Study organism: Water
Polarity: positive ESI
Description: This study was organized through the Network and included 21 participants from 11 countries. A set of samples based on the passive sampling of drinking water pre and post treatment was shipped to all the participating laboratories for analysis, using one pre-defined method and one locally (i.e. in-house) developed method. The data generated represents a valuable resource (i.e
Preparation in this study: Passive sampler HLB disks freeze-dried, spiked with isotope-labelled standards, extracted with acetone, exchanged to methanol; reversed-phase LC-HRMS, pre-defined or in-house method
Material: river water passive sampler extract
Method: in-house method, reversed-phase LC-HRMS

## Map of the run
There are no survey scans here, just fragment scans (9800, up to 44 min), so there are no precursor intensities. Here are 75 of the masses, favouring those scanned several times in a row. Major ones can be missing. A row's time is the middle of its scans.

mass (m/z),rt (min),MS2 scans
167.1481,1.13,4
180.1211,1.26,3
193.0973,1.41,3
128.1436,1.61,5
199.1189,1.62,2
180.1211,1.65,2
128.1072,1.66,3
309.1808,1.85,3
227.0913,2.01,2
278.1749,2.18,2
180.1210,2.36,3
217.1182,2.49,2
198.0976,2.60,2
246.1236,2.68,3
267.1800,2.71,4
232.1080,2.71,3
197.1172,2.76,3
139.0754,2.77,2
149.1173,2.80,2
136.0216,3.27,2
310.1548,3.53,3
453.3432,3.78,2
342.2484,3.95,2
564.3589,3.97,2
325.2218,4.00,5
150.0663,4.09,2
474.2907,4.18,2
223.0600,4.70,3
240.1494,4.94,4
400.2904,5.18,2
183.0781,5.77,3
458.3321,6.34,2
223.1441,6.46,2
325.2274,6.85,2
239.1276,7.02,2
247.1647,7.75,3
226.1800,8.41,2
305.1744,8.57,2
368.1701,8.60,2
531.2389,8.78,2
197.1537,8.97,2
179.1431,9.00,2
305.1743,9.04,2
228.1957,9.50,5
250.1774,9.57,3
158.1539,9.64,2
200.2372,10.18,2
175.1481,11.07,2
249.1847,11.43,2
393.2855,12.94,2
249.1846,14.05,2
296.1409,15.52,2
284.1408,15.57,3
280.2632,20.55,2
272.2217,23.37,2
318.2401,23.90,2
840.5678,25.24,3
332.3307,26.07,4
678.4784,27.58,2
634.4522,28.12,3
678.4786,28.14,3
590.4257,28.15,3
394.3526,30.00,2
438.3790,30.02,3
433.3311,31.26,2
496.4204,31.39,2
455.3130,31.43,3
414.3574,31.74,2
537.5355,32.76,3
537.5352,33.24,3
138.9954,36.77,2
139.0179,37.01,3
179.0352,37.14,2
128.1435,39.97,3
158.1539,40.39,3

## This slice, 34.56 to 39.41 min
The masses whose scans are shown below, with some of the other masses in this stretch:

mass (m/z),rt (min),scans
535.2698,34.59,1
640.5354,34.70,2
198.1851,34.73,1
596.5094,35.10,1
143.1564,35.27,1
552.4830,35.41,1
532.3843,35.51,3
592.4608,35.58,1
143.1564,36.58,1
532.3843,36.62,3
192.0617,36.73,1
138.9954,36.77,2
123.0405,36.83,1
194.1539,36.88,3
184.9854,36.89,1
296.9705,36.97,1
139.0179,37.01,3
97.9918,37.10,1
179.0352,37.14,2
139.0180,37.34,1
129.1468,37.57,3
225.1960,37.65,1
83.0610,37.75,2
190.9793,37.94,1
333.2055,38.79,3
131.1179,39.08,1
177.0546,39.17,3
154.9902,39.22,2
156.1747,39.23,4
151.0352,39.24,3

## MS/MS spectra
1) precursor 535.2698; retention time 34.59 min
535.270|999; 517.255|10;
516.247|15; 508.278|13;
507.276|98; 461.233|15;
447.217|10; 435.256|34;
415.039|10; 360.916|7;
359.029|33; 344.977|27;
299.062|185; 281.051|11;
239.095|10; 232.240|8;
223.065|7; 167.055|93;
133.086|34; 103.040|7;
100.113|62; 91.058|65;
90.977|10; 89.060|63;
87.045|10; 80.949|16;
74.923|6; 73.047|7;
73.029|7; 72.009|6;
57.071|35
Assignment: Neutral losses: CO to 507.276. Fragments with one fitting formula: 133.086 C6H13O3+.

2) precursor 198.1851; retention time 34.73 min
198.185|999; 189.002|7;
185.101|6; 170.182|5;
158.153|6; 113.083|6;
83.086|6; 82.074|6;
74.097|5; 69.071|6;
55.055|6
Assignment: Fragment formulas: 158.153 C9H20NO+, 83.086 C6H11+, 69.071 C5H9+, 55.055 C4H7+. C12H24NO+; most likely C12H23NO as [M+H]+. No structure assigned. (p = 0.75).
Chance of each structure for C12H23NO [M+H]+: Azacyclotridecan-2-one, O=C1CCCCCCCCCCCN1: 0.34 | none of these: 0.66

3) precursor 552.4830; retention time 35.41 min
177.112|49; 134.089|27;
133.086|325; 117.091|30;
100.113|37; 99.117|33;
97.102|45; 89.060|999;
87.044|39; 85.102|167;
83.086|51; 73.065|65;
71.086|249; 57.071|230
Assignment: [M+NH4]+ of C30H62O7; a weak lead is CCCCCCCCCCCCCCCCCCOCCOCCOCCOCCOCCOCCO or something close to it. (p = 0.66)

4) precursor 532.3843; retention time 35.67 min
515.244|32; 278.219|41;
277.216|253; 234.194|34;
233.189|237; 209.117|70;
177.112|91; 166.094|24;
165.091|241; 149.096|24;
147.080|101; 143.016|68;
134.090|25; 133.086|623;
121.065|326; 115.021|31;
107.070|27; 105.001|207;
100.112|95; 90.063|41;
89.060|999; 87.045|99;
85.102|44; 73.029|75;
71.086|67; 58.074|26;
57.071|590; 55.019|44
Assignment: Assigned ions: 121.065 C8H9O+, 57.071 C4H9+. [M+NH4]+ of C28H50O8, probably CC(C)(C)CC(C)(C)c1ccc(OCCOCCOCCOCCOCCOCCOCCO)cc1. (p = 0.77).
Chance of each structure for C28H50O8 [M+NH4]+: CC(C)(C)CC(C)(C)c1ccc(OCCOCCOCCOCCOCCOCCOCCO)cc1: 0.77 | none of these: 0.23

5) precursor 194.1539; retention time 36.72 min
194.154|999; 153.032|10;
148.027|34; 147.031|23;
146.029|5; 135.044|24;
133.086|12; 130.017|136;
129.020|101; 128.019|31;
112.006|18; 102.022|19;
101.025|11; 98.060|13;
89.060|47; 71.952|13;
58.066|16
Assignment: Best ion formula, uncertain: C12H20NO+. The call may need more than this one scan.

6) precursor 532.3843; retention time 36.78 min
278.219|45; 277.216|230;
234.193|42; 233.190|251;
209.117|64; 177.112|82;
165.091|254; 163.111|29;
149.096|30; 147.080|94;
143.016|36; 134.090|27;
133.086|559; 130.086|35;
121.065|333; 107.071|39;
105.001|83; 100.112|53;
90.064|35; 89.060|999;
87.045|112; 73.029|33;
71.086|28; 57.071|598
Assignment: Fragments: 277.216 C18H29O2+, 233.190 C16H25O+, 165.091 C10H13O2+, 121.065 C8H9O+, 87.045 C4H7O2+, 57.071 C4H9+. [M+NH4]+ of C28H50O8, probably CC(C)(C)CC(C)(C)c1ccc(OCCOCCOCCOCCOCCOCCOCCO)cc1. (p = 0.78). Class: Benzene and substituted derivatives.
Chance of each structure for C28H50O8 [M+NH4]+: CC(C)(C)CC(C)(C)c1ccc(OCCOCCOCCOCCOCCOCCOCCO)cc1: 0.78 | none of these: 0.22

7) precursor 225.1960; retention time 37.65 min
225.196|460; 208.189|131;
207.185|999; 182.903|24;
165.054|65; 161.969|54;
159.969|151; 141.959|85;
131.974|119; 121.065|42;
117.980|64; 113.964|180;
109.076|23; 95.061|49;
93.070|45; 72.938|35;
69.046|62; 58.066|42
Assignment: C13H25N2O+; most likely C13H24N2O as [M+H]+. No structure assigned. A better scan would help confirm this. (p = 0.77).
Chance of each structure for C13H24N2O [M+H]+: 1-(1H-imidazol-2-yl)decan-1-ol, CCCCCCCCCC(O)c1ncc[nH]1: 0.22 | 1-(1H-imidazol-2-yl)decan-2-ol, CCCCCCCCC(O)Cc1ncc[nH]1: 0.08 | none of these: 0.70

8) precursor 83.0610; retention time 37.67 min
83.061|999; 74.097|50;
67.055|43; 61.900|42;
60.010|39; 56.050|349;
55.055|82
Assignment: Neutral losses: HCN to 56.050.

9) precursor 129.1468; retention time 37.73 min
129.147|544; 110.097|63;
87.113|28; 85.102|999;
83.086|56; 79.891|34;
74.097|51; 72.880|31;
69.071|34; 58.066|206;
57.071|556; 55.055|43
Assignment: Unassigned.

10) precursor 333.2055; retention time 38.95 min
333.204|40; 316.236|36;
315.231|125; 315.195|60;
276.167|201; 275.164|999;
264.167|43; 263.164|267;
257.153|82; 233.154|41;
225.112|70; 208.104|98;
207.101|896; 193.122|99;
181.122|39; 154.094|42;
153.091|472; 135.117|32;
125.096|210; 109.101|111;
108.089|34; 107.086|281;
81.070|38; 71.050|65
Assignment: Assigned ions: 275.164 C17H23O3+, 207.101 C12H15O3+, 153.091 C9H13O2+. [M+H]+ of C20H28O4; a weak lead is Cannabichromanon, CCCCCc1cc(O)c2c(c1)OC(C)(C)C(CCC(C)=O)C2=O or something close to it. (p = 0.52). Class: Benzopyrans.
Chance of each structure for C20H28O4 [M+H]+: Cannabichromanon, CCCCCc1cc(O)c2c(c1)OC(C)(C)C(CCC(C)=O)C2=O: 0.33 | none of these: 0.67

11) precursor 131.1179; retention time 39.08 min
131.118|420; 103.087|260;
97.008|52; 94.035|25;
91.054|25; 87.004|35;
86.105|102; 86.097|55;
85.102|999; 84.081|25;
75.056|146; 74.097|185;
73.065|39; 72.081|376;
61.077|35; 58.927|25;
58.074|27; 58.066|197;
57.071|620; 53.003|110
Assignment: Peaks explained: 103.087 C4H11N2O+, 72.081 C4H10N+, 57.071 C4H9+. C6H15N2O+; most likely C6H14N2O as [M+H]+. No structure assigned. (p = 0.92).
Chance of each structure for C6H14N2O [M+H]+: N-butyl-N-ethylnitrous amide, CCCCN(CC)N=O: 0.31 | none of these: 0.69

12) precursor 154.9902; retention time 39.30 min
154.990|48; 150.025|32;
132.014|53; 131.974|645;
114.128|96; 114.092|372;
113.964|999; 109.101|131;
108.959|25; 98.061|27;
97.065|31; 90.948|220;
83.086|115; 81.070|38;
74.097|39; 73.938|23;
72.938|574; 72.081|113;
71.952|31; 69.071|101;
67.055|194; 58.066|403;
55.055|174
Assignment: Likely iron adduct ion: FeC4H7N2O+. (p = 0.93)

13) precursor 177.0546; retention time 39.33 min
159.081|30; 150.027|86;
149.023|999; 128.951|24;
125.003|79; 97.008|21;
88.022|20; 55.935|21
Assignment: Best ion formula, uncertain: C10H9O3+. The call may need more than this one scan. (p = 0.84).
Chance of each structure for C10H10O4 [M+H-H2O]+: Monoethyl phthalate, CCOC(=O)c1ccccc1C(=O)O: 0.26 | none of these: 0.74

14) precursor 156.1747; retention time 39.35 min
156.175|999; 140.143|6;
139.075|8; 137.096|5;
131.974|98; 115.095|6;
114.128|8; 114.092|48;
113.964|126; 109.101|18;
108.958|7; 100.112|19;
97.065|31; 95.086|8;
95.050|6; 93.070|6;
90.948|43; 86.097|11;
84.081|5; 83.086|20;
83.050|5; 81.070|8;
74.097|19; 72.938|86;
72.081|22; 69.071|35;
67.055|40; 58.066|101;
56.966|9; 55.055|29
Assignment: Peaks explained: 83.086 C6H11+, 72.081 C4H10N+, 69.071 C5H9+, 67.055 C5H7+, 58.066 C3H8N+, 55.055 C4H7+. Ion formula C10H22N+; adduct and structure open.

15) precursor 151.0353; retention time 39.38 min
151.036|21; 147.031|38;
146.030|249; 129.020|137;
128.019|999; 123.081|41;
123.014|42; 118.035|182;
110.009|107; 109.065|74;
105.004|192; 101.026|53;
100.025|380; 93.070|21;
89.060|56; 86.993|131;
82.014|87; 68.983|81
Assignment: Likely magnesium adduct ion: MgC5H7N2O2+. (p = 0.79)

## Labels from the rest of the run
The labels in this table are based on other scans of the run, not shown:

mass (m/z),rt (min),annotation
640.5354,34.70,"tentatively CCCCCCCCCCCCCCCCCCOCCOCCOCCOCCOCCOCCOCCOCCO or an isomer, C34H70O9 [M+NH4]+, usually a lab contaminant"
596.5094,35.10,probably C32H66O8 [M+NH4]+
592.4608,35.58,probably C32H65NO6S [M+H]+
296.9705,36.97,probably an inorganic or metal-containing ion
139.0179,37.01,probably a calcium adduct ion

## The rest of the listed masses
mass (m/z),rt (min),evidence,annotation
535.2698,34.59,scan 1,unlabelled
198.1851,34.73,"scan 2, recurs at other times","probably C12H23NO [M+H]+ (perhaps background, or a peak's tail)"
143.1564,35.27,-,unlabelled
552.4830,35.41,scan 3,"tentatively CCCCCCCCCCCCCCCCCCOCCOCCOCCOCCOCCOCCO or an isomer, C30H62O7 [M+NH4]+, usually a lab contaminant"
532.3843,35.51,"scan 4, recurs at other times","likely CC(C)(C)CC(C)(C)c1ccc(OCCOCCOCCOCCOCCOCCOCCO)cc1, C28H50O8 [M+NH4]+, usually a lab contaminant (perhaps background, or a peak's tail)"
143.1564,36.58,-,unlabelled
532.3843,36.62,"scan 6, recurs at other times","likely CC(C)(C)CC(C)(C)c1ccc(OCCOCCOCCOCCOCCOCCOCCO)cc1, C28H50O8 [M+NH4]+, usually a lab contaminant (perhaps background, or a peak's tail)"
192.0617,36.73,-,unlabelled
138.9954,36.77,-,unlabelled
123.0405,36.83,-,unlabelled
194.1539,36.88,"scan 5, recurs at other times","tentatively C12H20NO+ (perhaps background, or a peak's tail)"
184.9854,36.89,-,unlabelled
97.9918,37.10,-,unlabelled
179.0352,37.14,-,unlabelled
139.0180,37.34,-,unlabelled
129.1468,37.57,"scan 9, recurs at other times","unlabelled (perhaps background, or a peak's tail)"
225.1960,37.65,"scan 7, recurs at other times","probably C13H24N2O [M+H]+ (perhaps background, or a peak's tail)"
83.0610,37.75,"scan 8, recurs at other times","unlabelled (perhaps background, or a peak's tail)"
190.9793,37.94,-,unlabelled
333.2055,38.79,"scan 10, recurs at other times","tentatively Cannabichromanon or an isomer, C20H28O4 [M+H]+ (perhaps background, or a peak's tail)"
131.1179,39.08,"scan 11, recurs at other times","probably C6H14N2O [M+H]+ (perhaps background, or a peak's tail)"
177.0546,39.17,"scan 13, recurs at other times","tentatively C10H9O3+ (perhaps background, or a peak's tail)"
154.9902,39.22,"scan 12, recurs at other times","probably an iron adduct ion (perhaps background, or a peak's tail)"
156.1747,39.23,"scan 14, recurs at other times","probably C10H22N+ (perhaps background, or a peak's tail)"
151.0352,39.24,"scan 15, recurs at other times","probably a magnesium adduct ion (perhaps background, or a peak's tail)"